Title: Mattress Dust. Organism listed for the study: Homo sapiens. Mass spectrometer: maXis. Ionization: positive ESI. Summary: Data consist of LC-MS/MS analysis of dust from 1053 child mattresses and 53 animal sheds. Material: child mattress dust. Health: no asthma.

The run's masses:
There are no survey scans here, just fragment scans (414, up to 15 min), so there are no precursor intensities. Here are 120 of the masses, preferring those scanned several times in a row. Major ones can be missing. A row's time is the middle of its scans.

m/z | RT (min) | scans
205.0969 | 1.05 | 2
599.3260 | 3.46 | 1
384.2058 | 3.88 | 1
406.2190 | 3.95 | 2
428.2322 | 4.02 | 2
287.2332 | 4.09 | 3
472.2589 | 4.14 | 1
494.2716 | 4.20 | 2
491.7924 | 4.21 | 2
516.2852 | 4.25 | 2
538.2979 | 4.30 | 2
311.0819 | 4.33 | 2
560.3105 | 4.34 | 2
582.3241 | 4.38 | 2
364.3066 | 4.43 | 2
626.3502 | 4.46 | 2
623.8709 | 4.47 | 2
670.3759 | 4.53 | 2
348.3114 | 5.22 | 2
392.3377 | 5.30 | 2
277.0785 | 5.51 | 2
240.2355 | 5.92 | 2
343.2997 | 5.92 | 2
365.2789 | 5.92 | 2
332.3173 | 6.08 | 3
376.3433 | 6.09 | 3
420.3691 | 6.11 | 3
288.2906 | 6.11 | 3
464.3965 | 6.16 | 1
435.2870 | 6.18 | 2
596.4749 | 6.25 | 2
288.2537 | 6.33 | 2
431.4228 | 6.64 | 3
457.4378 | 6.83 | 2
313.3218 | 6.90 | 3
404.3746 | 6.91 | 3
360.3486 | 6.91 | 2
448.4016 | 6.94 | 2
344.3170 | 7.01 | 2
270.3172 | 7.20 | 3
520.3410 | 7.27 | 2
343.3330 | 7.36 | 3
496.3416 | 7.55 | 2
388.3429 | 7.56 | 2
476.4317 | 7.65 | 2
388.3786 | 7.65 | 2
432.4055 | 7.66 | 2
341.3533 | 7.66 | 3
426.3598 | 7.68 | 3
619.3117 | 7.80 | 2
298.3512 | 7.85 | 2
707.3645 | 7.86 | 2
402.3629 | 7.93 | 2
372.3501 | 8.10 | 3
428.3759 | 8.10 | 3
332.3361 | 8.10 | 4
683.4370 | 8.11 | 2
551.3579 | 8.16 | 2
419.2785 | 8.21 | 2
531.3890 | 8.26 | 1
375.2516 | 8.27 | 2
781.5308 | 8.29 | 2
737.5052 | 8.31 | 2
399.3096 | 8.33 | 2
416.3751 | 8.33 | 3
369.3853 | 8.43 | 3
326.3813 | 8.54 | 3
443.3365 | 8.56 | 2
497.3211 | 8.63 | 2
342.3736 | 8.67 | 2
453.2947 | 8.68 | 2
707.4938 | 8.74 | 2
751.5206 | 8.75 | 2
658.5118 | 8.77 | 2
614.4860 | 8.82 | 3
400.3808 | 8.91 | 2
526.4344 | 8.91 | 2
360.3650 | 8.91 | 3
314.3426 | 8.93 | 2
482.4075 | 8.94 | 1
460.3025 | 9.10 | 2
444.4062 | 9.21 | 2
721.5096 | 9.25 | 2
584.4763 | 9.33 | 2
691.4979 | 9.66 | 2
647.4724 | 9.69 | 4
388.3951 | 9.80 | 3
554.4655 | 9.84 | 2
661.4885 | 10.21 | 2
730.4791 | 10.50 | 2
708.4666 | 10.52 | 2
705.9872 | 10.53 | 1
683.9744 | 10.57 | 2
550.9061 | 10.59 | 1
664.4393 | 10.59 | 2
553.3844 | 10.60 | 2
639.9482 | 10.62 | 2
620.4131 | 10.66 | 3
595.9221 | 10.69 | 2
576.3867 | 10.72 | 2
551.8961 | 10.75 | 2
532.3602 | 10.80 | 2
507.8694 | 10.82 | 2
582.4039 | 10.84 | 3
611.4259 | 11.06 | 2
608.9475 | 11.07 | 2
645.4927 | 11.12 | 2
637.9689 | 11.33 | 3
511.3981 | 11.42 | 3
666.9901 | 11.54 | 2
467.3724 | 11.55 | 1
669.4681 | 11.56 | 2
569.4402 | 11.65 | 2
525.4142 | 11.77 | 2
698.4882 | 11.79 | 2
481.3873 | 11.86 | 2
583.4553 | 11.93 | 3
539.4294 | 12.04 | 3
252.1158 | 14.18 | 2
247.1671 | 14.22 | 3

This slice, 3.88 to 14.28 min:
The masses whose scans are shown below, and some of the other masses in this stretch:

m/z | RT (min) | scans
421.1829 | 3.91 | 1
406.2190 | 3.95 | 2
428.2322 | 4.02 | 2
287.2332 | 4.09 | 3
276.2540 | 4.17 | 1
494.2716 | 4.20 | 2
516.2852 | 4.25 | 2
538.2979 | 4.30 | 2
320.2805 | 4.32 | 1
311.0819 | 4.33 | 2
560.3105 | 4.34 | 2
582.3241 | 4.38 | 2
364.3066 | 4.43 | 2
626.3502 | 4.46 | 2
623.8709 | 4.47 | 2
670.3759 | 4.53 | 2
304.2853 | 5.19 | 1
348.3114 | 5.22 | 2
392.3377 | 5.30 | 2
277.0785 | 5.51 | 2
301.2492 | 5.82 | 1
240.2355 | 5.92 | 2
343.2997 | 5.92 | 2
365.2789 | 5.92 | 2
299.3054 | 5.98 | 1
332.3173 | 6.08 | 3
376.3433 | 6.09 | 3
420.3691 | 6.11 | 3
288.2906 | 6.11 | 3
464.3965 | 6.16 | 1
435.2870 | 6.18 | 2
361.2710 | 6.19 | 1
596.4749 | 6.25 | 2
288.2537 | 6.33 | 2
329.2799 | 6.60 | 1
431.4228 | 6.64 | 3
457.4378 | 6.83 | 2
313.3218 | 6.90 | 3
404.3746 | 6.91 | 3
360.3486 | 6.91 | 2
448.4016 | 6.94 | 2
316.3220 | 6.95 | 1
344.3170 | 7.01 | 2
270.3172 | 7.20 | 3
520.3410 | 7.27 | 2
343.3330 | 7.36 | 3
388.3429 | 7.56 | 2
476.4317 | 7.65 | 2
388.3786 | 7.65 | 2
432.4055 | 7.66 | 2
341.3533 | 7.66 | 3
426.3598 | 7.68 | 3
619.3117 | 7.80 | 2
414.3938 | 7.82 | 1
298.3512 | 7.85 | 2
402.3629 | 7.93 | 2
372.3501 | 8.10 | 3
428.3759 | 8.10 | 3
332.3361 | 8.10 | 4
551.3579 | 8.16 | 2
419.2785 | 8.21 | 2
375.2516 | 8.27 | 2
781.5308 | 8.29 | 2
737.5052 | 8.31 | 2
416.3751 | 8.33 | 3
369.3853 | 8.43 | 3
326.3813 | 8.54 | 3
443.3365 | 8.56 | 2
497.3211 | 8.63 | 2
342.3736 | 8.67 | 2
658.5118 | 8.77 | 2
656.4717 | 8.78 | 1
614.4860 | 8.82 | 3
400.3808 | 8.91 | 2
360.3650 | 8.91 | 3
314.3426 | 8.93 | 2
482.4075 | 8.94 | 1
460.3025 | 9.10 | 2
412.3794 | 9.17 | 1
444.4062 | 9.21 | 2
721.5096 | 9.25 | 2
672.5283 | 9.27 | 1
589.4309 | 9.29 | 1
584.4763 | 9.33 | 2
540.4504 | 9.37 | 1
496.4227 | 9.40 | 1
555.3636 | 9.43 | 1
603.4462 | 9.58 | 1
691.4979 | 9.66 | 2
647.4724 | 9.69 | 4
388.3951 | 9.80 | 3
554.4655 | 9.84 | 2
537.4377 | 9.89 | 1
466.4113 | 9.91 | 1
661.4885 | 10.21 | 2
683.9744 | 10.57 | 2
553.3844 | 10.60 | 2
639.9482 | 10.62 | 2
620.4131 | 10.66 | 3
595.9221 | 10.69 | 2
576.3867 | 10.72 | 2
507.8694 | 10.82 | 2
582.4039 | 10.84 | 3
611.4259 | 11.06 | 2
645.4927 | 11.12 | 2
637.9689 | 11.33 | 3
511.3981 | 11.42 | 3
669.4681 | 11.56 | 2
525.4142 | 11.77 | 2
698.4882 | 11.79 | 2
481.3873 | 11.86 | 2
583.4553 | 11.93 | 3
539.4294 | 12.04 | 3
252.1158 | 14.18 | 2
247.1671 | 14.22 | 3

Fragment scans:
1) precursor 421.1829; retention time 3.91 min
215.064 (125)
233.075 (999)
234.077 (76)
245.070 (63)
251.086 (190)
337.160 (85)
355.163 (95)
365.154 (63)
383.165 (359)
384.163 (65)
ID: Ion formula probably C20H30NaO8+. Another ion of the same compound would help confirm this. Some main peaks are unassigned, so the spectrum may be mixed.

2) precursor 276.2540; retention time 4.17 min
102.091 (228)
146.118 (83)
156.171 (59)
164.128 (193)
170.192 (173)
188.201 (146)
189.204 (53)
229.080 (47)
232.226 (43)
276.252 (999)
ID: Likely formula C15H34NO3 ([M]+, ion C15H34NO3+).
Ranked candidates for C15H34NO3 [M]+: CCCCCCCC[N+](C)(CCO)CCOCCO (in silico) 0.14; something else 0.86
Assigned peaks: 102.091 C5H12NO+; 146.118 C7H16NO2+; 164.128 C7H18NO3+; 170.192 C11H24N+; 188.201 C11H26NO+ (loss of C4H8O2); 232.226 C13H30NO2+ (loss of C2H4O); 276.252 C15H34NO3+ (precursor)

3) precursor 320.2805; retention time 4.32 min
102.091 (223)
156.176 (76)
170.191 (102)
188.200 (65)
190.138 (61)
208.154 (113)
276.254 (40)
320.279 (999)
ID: Ion formula probably C17H38NO4+.
Ranked candidates: 2-[2-[2-[2-[methyl(octyl)amino]ethoxy]ethoxy]ethoxy]ethanol, CCCCCCCCN(C)CCOCCOCCOCCO as [M+H]+ 0.17; bis[2-(2-hydroxyethoxy)ethyl]-methyl-octylazanium, CCCCCCCC[N+](C)(CCOCCO)CCOCCO as [M]+ 0.06; something else 0.77
Assigned peaks: 102.091 C5H12NO+; 156.176 C10H22N+; 170.191 C11H24N+; 188.200 C11H26NO+; 208.154 C9H22NO4+; 276.254 C15H34NO3+ (loss of C2H4O); 320.279 C17H38NO4+ (precursor)

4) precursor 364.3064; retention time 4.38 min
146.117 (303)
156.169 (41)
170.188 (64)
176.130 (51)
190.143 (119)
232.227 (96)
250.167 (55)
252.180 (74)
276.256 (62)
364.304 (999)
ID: Ranked ion formulas (unconfirmed): C19H42NO5+, score 0.64. If C19H42NO5+: assigned product ions: 276.256 C15H34NO3+, 252.180 C11H26NO5+, 250.167 C11H24NO5+, 232.227 C13H30NO2+, 190.143 C9H20NO3+, 146.117 C7H16NO2+. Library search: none.

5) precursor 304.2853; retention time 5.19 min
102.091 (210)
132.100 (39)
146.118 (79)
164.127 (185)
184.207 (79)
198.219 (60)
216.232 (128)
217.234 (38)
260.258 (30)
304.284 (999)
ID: Likely formula C17H38NO3 ([M]+, ion C17H38NO3+). Likely class: Organonitrogen compounds.
Ranked candidates for C17H38NO3 [M]+: CCCCCCCCCC[N+](C)(CCO)CCOCCO (in silico) 0.15; something else 0.85
Assigned peaks: 102.091 C5H12NO+; 146.118 C7H16NO2+; 164.127 C7H18NO3+; 184.207 C12H26N+; 216.232 C13H30NO+ (loss of C4H8O2); 260.258 C15H34NO2+ (loss of C2H4O); 304.284 C17H38NO3+ (precursor)

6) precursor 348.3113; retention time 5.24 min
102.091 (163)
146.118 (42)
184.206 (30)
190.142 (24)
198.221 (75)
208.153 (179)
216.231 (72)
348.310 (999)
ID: Composition C19H42NO4+; not identified further.
Ranked candidates: CCCCCCCCCC[N+](C)(CCO)CCOCCOCCO as [M]+ (in silico) 0.11; 2-[2-[2-[2-[decyl(methyl)amino]ethoxy]ethoxy]ethoxy]ethanol, CCCCCCCCCCN(C)CCOCCOCCOCCO as [M+H]+ 0.04; something else 0.85
Assigned peaks: 102.091 C5H12NO+; 146.118 C7H16NO2+; 184.206 C12H26N+; 190.142 C9H20NO3+; 198.221 C13H28N+; 208.153 C9H22NO4+; 216.231 C13H30NO+; 348.310 C19H42NO4+ (precursor)

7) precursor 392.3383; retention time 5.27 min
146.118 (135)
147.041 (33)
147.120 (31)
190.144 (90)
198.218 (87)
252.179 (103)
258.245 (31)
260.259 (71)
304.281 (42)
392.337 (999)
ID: Ranked ion formulas (unconfirmed): C21H46NO5+, score 0.26. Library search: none.

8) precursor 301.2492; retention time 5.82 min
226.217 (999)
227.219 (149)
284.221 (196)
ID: Likely formula C16H32N2O3 ([M+H]+, ion C16H33N2O3+). Likely class: Carboxylic acids and derivatives.
Ranked candidates for C16H32N2O3 [M+H]+: 2-[2-(dodecanoylamino)ethylamino]acetic acid, CCCCCCCCCCCC(=O)NCCNCC(=O)O 0.15; something else 0.85
Assigned peaks: 226.217 C14H28NO+ (loss of C2H5NO2); 284.221 C16H30NO3+ (loss of NH3)

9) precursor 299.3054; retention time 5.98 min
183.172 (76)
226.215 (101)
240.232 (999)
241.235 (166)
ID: Likely formula C18H39N2O ([M]+, ion C18H39N2O+). Likely class: Fatty Acyls.
Ranked candidates for C18H39N2O [M]+: 3-(dodecanoylamino)propyl-trimethylazanium, CCCCCCCCCCCC(=O)NCCC[N+](C)(C)C 0.46; something else 0.54
Assigned peaks: 183.172 C12H23O+; 226.215 C14H28NO+ (loss of C4H11N); 240.232 C15H30NO+ (loss of C3H9N)

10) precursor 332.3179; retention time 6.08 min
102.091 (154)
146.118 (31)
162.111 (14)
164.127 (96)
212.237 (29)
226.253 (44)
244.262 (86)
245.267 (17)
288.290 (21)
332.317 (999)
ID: Likely formula C19H42NO3 ([M]+, ion C19H42NO3+).
Ranked candidates for C19H42NO3 [M]+: CCCCCCCCCCCC[N+](C)(CCO)CCOCCO (in silico) 0.19; dodecyl-bis(2-hydroxyethyl)-(3-hydroxypropyl)azanium, CCCCCCCCCCCC[N+](CCO)(CCO)CCCO 0.04; something else 0.77
Assigned peaks: 102.091 C5H12NO+; 146.118 C7H16NO2+; 162.111 C7H16NO3+; 164.127 C7H18NO3+; 212.237 C14H30N+; 226.253 C15H32N+; 244.262 C15H34NO+ (loss of C4H8O2); 288.290 C17H38NO2+ (loss of C2H4O); 332.317 C19H42NO3+ (precursor)

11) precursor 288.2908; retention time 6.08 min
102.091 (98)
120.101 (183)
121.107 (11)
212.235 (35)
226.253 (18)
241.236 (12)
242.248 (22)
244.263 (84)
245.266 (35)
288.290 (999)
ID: Composition C17H38NO2+; not identified further.
Assigned peaks: 102.091 C5H12NO+; 120.101 C5H14NO2+; 226.253 C15H32N+ (loss of C2H6O2); 242.248 C15H32NO+ (loss of C2H6O); 244.263 C15H34NO+ (loss of C2H4O); 288.290 C17H38NO2+ (precursor)

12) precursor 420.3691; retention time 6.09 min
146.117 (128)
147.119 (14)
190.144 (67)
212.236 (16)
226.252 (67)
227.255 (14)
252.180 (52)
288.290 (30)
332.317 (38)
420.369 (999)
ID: Ranked ion formulas (unconfirmed): C23H50NO5+, score 0.54. If C23H50NO5+: fragment formulas: 332.317 C19H42NO3+, 288.290 C17H38NO2+, 252.180 C11H26NO5+, 226.252 C15H32N+, 212.236 C14H30N+, 190.144 C9H20NO3+. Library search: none.

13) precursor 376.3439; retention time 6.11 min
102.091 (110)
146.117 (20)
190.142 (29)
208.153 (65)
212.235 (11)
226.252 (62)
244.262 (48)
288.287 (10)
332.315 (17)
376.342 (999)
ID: Composition C21H46NO4+; not identified further.
Assigned peaks: 102.091 C5H12NO+; 146.117 C7H16NO2+; 190.142 C9H20NO3+; 208.153 C9H22NO4+; 212.235 C14H30N+; 226.252 C15H32N+; 244.262 C15H34NO+; 288.287 C17H38NO2+ (loss of C4H8O2); 332.315 C19H42NO3+ (loss of C2H4O); 376.342 C21H46NO4+ (precursor)

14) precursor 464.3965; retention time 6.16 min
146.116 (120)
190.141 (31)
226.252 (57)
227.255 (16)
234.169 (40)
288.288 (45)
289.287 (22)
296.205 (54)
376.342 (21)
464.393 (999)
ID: Ranked ion formulas (unconfirmed): C25H54NO6+, score 0.55. If C25H54NO6+: assigned product ions: 376.342 C21H46NO4+, 296.205 C13H30NO6+, 288.288 C17H38NO2+, 234.169 C11H24NO4+, 226.252 C15H32N+, 190.141 C9H20NO3+. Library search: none.

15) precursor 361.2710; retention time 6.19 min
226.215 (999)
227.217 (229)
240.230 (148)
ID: Ion formula probably C18H37N2O5+.
Assigned peaks: 226.215 C14H28NO+; 240.230 C15H30NO+

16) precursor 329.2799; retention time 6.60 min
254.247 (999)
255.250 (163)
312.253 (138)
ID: Likely formula C18H36N2O3 ([M+H]+, ion C18H37N2O3+).
Ranked candidates for C18H36N2O3 [M+H]+: 2-[2-(tetradecanoylamino)ethylamino]acetic acid, CCCCCCCCCCCCCC(=O)NCCNCC(=O)O 0.37; something else 0.63
Assigned peaks: 254.247 C16H32NO+ (loss of C2H5NO2); 312.253 C18H34NO3+ (loss of NH3)

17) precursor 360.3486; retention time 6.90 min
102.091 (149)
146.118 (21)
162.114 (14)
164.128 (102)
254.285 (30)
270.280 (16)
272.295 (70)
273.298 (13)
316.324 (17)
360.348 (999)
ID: Likely formula C21H46NO3 ([M]+, ion C21H46NO3+).
Ranked candidates for C21H46NO3 [M]+: CCCCCCCCCCCCCC[N+](C)(CCO)CCOCCO (in silico) 0.17; something else 0.83
Assigned peaks: 102.091 C5H12NO+; 146.118 C7H16NO2+; 162.114 C7H16NO3+; 164.128 C7H18NO3+; 254.285 C17H36N+; 270.280 C17H36NO+ (loss of C4H10O2); 272.295 C17H38NO+ (loss of C4H8O2); 316.324 C19H42NO2+ (loss of C2H4O); 360.348 C21H46NO3+ (precursor)

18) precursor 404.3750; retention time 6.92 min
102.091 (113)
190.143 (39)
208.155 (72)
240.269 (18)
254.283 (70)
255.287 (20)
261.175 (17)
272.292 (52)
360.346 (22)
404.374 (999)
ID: [M]+ of C23H50NO4; a weak lead is bis[2-(2-hydroxyethoxy)ethyl]-methyl-tetradecylazanium, CCCCCCCCCCCCCC[N+](C)(CCOCCO)CCOCCO or something close to it. A better scan would help confirm this.
Assigned peaks: 102.091 C5H12NO+; 190.143 C9H20NO3+; 208.155 C9H22NO4+; 240.269 C16H34N+; 254.283 C17H36N+; 272.292 C17H38NO+; 360.346 C21H46NO3+ (loss of C2H4O); 404.374 C23H50NO4+ (precursor)

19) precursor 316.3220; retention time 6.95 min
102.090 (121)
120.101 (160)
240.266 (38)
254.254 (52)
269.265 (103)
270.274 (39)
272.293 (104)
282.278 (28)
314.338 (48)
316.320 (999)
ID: Composition C19H42NO2+; not identified further. Likely class: Organonitrogen compounds.
Ranked candidates for C19H42NO2 [M]+: bis(2-hydroxyethyl)-methyl-tetradecylazanium, CCCCCCCCCCCCCC[N+](C)(CCO)CCO 0.46; something else 0.54
Assigned peaks: 102.090 C5H12NO+; 120.101 C5H14NO2+; 240.266 C16H34N+ (loss of C3H8O2); 272.293 C17H38NO+ (loss of C2H4O); 282.278 C18H36NO+; 316.320 C19H42NO2+ (precursor)

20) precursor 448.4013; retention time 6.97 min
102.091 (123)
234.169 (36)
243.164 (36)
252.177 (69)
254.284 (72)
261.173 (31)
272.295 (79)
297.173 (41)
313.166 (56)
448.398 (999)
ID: Ranked ion formulas (unconfirmed): C25H54NO5+, score 0.28. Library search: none.

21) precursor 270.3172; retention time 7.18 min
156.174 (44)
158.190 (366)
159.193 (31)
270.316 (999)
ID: Composition C18H40N+; not identified further. Likely class: Organonitrogen compounds.
Ranked candidates for C18H40N [M]+: Dimethyldioctylammonium, CCCCCCCC[N+](C)(C)CCCCCCCC 0.47; something else 0.53
Assigned peaks: 156.174 C10H22N+; 158.190 C10H24N+; 270.316 C18H40N+ (precursor)

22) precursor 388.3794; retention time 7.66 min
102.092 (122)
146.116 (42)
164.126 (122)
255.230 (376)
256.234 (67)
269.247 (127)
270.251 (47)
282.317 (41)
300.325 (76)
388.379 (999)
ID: Likely formula C23H50NO3 ([M]+, ion C23H50NO3+).

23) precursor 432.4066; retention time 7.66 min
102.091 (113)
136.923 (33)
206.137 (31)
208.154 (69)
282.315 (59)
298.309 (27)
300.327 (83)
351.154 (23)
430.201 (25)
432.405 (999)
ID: Composition C25H54NO4+; not identified further. A better scan would help confirm this.
Ranked candidates: hexadecyl-bis[2-(2-hydroxyethoxy)ethyl]-methylazanium, CCCCCCCCCCCCCCCC[N+](C)(CCOCCO)CCOCCO as [M]+ 0.08; CCCCCCCCCCCCCCCCN(C)CCOCCOCCOCCO as [M+H]+ (in silico) 0.03; something else 0.89
Assigned peaks: 102.091 C5H12NO+; 206.137 C9H20NO4+; 208.154 C9H22NO4+; 282.315 C19H40N+; 298.309 C19H40NO+; 300.327 C19H42NO+; 432.405 C25H54NO4+ (precursor)

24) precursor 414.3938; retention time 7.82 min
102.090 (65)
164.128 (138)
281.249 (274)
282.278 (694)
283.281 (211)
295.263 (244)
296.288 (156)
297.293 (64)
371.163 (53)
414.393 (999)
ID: Ion formula probably C25H52NO3+.

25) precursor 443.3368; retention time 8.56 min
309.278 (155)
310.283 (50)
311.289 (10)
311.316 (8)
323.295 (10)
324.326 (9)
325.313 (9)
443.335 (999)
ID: Ranked ion formulas (unconfirmed): C26H43N4O2+, score 0.14. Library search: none.

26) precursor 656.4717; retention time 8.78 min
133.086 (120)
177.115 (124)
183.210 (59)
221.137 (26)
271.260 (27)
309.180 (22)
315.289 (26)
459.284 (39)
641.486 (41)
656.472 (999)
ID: Ranked ion formulas (unconfirmed): C36H66NO9+, score 0.16. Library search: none.

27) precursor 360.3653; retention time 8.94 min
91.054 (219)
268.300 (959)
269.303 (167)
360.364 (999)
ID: [M]+ of C25H46N; a weak lead is Cetalkonium, CCCCCCCCCCCCCCCC[N+](C)(C)Cc1ccccc1 or something close to it. A better scan would help confirm this.
Assigned peaks: 91.054 C7H7+; 268.300 C18H38N+ (loss of C7H8); 360.364 C25H46N+ (precursor)

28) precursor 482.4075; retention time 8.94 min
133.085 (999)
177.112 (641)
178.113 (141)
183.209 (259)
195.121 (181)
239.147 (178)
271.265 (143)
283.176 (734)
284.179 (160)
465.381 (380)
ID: Likely formula C25H52O7 ([M+NH4]+, ion C25H56NO7+).
Ranked candidates for C25H52O7 [M+NH4]+: CCCCCCCCCCCCCOCCOCCOCCOCCOCCOCCO 0.24; CCCCCCCCCCCC(C)OCCOCCOCCOCCOCCOCCO (in silico) 0.08; something else 0.68
Assigned peaks: 183.209 C13H27+; 195.121 C8H19O5+; 239.147 C10H23O6+; 283.176 C12H27O7+; 465.381 C25H53O7+ (loss of NH3)

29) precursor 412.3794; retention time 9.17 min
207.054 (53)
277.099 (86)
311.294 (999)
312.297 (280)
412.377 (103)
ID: Ion formula probably C25H50NO3+.
Assigned peaks: 311.294 C20H39O2+; 412.377 C25H50NO3+ (precursor)

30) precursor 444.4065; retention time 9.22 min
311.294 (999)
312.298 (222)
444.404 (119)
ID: Ion formula probably C26H54NO4+.
Ranked candidates for C26H54NO4 [M]+: CCCCCCCCCCCCCCCCCC(=O)OCC[N+](C)(C)CCOCCO (in silico) 0.11; something else 0.89
Assigned peaks: 311.294 C20H39O2+; 444.404 C26H54NO4+ (precursor)

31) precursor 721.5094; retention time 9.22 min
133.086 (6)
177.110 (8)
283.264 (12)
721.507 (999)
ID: Likely formula C36H74O12 ([M+Na]+, ion C36H74NaO12+). Another ion of the same compound would help confirm this.
Assigned peaks: 133.086 C6H13O3+; 177.110 C8H17O4+; 283.264 C18H35O2+; 721.507 C36H74NaO12+ (precursor)

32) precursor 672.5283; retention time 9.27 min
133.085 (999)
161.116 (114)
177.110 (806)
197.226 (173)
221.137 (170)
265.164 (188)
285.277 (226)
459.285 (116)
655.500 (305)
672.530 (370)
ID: [M+NH4]+ of C34H70O11; a weak lead is CCCCCCCCCCCCCCOCCOCCOCCOCCOCCOCCOCCOCCOCCOCCO or something close to it.
Assigned peaks: 133.085 C6H13O3+; 161.116 C8H17O3+; 177.110 C8H17O4+; 197.226 C14H29+; 221.137 C10H21O5+; 265.164 C12H25O6+; 285.277 C18H37O2+; 655.500 C34H71O11+ (loss of NH3); 672.530 C34H74NO11+ (precursor)

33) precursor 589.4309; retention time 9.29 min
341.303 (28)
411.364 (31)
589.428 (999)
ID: Ion formula probably C32H61O9+. A better scan would help confirm this.
Ranked candidates for C32H60O9 [M+H]+: C=C(C)C(=O)OCCOCCOCCOCCOCCOCCOC(=O)CCCCCCCCCCCCCCC 0.17; something else 0.83
Assigned peaks: 341.303 C21H41O3+; 411.364 C29H47O+; 589.428 C32H61O9+ (precursor)

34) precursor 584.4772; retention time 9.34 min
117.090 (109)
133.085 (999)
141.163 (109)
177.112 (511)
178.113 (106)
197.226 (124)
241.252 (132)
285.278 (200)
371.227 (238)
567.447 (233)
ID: [M+NH4]+ of C30H62O9; a weak lead is CCCCCCCCCCCCCCOCCOCCOCCOCCOCCOCCOCCOCCO or something close to it. Likely class: Organooxygen compounds.
Assigned peaks: 117.090 C6H13O2+; 133.085 C6H13O3+; 141.163 C10H21+; 177.112 C8H17O4+; 197.226 C14H29+; 241.252 C16H33O+; 285.278 C18H37O2+; 371.227 C16H35O9+; 567.447 C30H63O9+ (loss of NH3)

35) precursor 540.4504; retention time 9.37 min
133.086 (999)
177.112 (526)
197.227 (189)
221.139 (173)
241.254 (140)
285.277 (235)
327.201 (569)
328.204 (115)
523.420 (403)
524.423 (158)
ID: Likely formula C28H58O8 ([M+NH4]+, ion C28H62NO8+). A better scan would help confirm this.
Ranked candidates for C28H58O8 [M+NH4]+: CCCCCCCCCCCCCCOCCOCCOCCOCCOCCOCCOCCO 0.36; something else 0.64
Assigned peaks: 197.227 C14H29+; 241.254 C16H33O+; 285.277 C18H37O2+; 327.201 C14H31O8+; 523.420 C28H59O8+ (loss of NH3)

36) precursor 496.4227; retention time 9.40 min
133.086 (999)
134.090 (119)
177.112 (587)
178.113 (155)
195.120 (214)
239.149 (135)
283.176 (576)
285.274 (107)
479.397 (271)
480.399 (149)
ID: Likely formula C26H54O7 ([M+NH4]+, ion C26H58NO7+). A better scan would help confirm this.
Ranked candidates for C26H54O7 [M+NH4]+: 3,6,9,12,15,18-Hexaoxadotriacontan-1-ol, CCCCCCCCCCCCCCOCCOCCOCCOCCOCCOCCO 0.31; CCCCCCCCCCCCC(C)OCCOCCOCCOCCOCCOCCO (in silico) 0.05; something else 0.64
Assigned peaks: 239.149 C10H23O6+; 283.176 C12H27O7+; 479.397 C26H55O7+ (loss of NH3)

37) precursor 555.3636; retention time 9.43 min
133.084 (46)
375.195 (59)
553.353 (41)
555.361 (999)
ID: Composition C32H52NaO6+; not identified further. A better scan would help confirm this.

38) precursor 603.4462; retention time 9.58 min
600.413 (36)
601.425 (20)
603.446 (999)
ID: Ion formula probably C31H64NaO9+. A better scan would help confirm this.

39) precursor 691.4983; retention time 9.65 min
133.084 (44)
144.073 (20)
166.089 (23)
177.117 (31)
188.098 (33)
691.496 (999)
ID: Ion formula probably C35H72NaO11+. Another ion of the same compound would help confirm this.

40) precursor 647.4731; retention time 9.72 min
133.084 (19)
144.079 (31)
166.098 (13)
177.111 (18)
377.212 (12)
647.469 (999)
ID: Likely formula C33H68O10 ([M+Na]+, ion C33H68NaO10+). Another ion of the same compound would help confirm this.
Assigned peaks: 133.084 C6H13O3+; 177.111 C8H17O4+; 377.212 C16H34NaO8+; 647.469 C33H68NaO10+ (precursor)

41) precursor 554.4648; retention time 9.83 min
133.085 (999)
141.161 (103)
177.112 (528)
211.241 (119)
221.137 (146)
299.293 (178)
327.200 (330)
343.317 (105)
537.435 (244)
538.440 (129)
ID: [M+NH4]+ of C29H60O8; a weak lead is CCCCCCCCCCCCCCCOCCOCCOCCOCCOCCOCCOCCO or something close to it.
Assigned peaks: 211.241 C15H31+; 299.293 C19H39O2+; 327.200 C14H31O8+; 537.435 C29H61O8+ (loss of NH3)

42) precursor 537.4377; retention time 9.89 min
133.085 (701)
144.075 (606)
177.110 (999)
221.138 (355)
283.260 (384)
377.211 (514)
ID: Comes out with scan 41, and the two masses fit one molecule, C29H60O8, as [M+NH4]+ there and [M+H]+ here. That would make the ion C29H61O8+.
Ranked candidates for C29H60O8 [M+H]+: CCCCCCCCCCCCCCCOCCOCCOCCOCCOCCOCCOCCO 0.28; CCCCCCCCCCCCCOCC(C)OCC(C)OCCOCCOCCOCCOCCO 0.03; something else 0.69
Assigned peaks: 283.260 C18H35O2+

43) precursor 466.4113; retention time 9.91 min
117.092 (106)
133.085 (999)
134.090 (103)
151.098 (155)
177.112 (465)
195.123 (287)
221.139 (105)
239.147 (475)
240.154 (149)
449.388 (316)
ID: [M+NH4]+ of C25H52O6; a weak lead is CCCCCCCCCCCCCCCOCCOCCOCCOCCOCCO or something close to it.
Assigned peaks: 117.092 C6H13O2+; 195.123 C8H19O5+; 239.147 C10H23O6+; 449.388 C25H53O6+ (loss of NH3)

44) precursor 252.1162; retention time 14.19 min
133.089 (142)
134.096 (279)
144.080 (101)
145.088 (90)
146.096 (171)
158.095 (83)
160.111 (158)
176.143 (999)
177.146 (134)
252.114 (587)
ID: Ranked ion formulas (unconfirmed): C12H18N3OS+, score 0.36. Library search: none.

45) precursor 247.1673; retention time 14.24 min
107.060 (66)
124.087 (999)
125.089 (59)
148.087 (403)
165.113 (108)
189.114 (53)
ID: Ion formula probably C12H19N6+.
Assigned peaks: 107.060 C6H7N2+; 124.087 C6H10N3+; 148.087 C8H10N3+ (loss of C4H9N3); 165.113 C8H13N4+ (loss of C4H6N2); 189.114 C10H13N4+ (loss of C2H6N2)

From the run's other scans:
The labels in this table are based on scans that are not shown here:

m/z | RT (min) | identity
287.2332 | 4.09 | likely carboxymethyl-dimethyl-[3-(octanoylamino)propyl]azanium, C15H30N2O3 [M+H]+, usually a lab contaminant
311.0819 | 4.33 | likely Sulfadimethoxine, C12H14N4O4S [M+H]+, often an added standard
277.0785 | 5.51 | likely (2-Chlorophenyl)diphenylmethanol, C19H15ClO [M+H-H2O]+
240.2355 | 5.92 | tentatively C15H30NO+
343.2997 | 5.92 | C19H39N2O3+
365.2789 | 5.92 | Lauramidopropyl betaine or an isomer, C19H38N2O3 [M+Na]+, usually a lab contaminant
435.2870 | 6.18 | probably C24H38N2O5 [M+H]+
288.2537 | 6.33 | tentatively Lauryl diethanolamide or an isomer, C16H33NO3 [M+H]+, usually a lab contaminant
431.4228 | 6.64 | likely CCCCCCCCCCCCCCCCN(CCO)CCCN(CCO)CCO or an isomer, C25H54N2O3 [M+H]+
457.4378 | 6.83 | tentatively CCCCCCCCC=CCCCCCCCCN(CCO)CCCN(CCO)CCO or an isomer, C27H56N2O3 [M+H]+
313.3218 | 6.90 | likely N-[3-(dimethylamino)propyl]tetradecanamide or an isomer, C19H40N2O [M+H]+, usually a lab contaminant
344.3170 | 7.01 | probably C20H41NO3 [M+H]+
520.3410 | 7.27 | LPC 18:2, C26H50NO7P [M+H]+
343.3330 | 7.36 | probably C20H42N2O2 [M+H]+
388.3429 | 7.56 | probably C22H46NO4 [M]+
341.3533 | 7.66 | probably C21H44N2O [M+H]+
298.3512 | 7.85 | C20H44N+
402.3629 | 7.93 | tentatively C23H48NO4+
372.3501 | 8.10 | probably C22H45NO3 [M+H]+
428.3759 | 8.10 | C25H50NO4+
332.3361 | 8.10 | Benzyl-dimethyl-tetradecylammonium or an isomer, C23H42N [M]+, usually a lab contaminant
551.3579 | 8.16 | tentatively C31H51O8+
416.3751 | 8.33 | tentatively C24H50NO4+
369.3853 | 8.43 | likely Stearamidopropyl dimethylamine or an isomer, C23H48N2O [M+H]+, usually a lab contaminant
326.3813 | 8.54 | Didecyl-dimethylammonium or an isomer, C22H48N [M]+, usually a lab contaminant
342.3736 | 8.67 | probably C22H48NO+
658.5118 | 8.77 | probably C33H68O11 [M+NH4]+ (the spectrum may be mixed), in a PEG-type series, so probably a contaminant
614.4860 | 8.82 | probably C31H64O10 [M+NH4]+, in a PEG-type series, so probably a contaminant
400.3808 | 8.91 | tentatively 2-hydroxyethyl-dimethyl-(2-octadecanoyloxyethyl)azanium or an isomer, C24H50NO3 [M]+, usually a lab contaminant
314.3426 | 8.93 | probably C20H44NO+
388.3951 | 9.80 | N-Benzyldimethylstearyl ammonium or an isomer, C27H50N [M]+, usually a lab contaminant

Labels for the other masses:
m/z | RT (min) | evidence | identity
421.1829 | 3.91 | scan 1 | tentatively C20H30NaO8+ (the spectrum may be mixed)
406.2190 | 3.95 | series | probably an ethoxylated polymer, in a series with steps of C2H4O
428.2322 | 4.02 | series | probably an ethoxylated polymer, in a series with steps of C2H4O
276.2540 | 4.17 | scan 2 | probably C15H34NO3 [M]+
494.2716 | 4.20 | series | probably an ethoxylated polymer, in a series with steps of C2H4O
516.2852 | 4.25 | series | probably an ethoxylated polymer, in a series with steps of C2H4O
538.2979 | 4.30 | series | probably an ethoxylated polymer, in a series with steps of C2H4O
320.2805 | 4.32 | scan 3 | tentatively C17H38NO4+
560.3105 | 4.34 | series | probably an ethoxylated polymer, in a series with steps of C2H4O
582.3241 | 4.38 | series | probably an ethoxylated polymer, in a series with steps of C2H4O
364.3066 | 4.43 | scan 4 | not assigned
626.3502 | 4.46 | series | probably an ethoxylated polymer, in a series with steps of C2H4O
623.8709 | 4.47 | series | probably an ethoxylated polymer, in a series with steps of C2H4O
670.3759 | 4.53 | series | probably an ethoxylated polymer, in a series with steps of C2H4O
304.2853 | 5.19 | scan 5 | probably C17H38NO3 [M]+
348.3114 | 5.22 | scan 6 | C19H42NO4+
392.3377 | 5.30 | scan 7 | not assigned
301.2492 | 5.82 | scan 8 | probably C16H32N2O3 [M+H]+
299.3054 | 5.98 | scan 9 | probably C18H39N2O [M]+
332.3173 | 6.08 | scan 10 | probably C19H42NO3 [M]+, in a PEG-type series, so probably a contaminant
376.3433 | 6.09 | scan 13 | C21H46NO4+, in a PEG-type series, so probably a contaminant
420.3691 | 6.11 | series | probably an ethoxylated polymer, in a series with steps of C2H4O
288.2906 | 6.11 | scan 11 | C17H38NO2+, in a PEG-type series, so probably a contaminant
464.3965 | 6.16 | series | probably an ethoxylated polymer, in a series with steps of C2H4O
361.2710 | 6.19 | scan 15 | tentatively C18H37N2O5+
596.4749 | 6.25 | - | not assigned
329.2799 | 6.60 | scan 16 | probably C18H36N2O3 [M+H]+
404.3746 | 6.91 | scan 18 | tentatively bis[2-(2-hydroxyethoxy)ethyl]-methyl-tetradecylazanium or an isomer, C23H50NO4 [M]+, though it lies in a PEG-type series
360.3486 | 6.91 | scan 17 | probably C21H46NO3 [M]+, in a PEG-type series, so probably a contaminant
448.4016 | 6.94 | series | probably an ethoxylated polymer, in a series with steps of C2H4O
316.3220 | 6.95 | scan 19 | C19H42NO2+, in a PEG-type series, so probably a contaminant
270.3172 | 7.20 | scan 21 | C18H40N+
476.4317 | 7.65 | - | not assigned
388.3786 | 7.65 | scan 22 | probably C23H50NO3 [M]+
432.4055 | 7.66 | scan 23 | probably C25H54NO4+
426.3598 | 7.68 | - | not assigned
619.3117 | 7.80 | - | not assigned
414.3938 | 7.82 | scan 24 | tentatively C25H52NO3+
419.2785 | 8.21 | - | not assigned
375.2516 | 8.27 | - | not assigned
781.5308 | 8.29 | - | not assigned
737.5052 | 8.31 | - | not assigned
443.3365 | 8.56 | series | probably an ethoxylated polymer, in a series with steps of C2H4O
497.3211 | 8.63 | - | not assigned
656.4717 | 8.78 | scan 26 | not assigned
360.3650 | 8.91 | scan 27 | tentatively Cetalkonium or an isomer, C25H46N [M]+, usually a lab contaminant
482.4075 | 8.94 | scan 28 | probably C25H52O7 [M+NH4]+, in a PEG-type series, so probably a contaminant
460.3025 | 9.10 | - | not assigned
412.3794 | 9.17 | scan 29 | tentatively C25H50NO3+
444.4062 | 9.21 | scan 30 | tentatively C26H54NO4+
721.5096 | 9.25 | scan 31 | probably C36H74O12 [M+Na]+
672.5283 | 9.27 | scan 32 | tentatively CCCCCCCCCCCCCCOCCOCCOCCOCCOCCOCCOCCOCCOCCOCCO or an isomer, C34H70O11 [M+NH4]+, usually a lab contaminant
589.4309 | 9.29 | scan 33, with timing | tentatively C32H61O9+, though it may just be [M+Na]+ of the molecule that gives 584.4763 (tentatively CCCCCCCCCCCCCCOCCOCCOCCOCCOCCOCCOCCOCCO or an isomer), usually a lab contaminant
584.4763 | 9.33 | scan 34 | tentatively CCCCCCCCCCCCCCOCCOCCOCCOCCOCCOCCOCCOCCO or an isomer, C30H62O9 [M+NH4]+, usually a lab contaminant
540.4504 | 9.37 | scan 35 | probably C28H58O8 [M+NH4]+, in a PEG-type series, so probably a contaminant
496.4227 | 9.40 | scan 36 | probably C26H54O7 [M+NH4]+, in a PEG-type series, so probably a contaminant
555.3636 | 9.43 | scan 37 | probably C32H52NaO6+
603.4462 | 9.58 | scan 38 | tentatively C31H64NaO9+
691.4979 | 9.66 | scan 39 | tentatively C35H72NaO11+
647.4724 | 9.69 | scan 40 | probably C33H68O10 [M+Na]+
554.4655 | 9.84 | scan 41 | tentatively CCCCCCCCCCCCCCCOCCOCCOCCOCCOCCOCCOCCO or an isomer, C29H60O8 [M+NH4]+, usually a lab contaminant
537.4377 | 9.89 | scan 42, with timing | probably [M+H]+ of the molecule that gives 554.4655 (tentatively CCCCCCCCCCCCCCCOCCOCCOCCOCCOCCOCCOCCO or an isomer), usually a lab contaminant
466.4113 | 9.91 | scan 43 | tentatively CCCCCCCCCCCCCCCOCCOCCOCCOCCOCCO or an isomer, C25H52O6 [M+NH4]+, usually a lab contaminant
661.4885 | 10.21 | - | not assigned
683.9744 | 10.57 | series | probably an ethoxylated polymer, in a series with steps of C2H4O
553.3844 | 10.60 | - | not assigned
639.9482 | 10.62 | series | probably an ethoxylated polymer, in a series with steps of C2H4O
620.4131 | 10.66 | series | probably an ethoxylated polymer, in a series with steps of C2H4O
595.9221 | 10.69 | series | probably an ethoxylated polymer, in a series with steps of C2H4O
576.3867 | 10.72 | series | probably an ethoxylated polymer, in a series with steps of C2H4O
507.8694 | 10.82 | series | probably an ethoxylated polymer, in a series with steps of C2H4O
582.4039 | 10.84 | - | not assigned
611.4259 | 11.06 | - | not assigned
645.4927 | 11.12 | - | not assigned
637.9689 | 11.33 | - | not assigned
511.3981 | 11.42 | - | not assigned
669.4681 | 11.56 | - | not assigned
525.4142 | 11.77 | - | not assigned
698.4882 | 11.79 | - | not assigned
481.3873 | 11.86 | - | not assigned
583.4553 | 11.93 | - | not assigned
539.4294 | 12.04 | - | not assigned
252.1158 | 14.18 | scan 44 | not assigned
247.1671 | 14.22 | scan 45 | tentatively C12H19N6+

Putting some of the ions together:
- At 9.84 min, 2 masses probably come from one molecule, tentatively CCCCCCCCCCCCCCCOCCOCCOCCOCCOCCOCCOCCO or an isomer (C29H60O8), usually a lab contaminant: 554.4655 [M+NH4]+ and 537.4377 [M+H]+.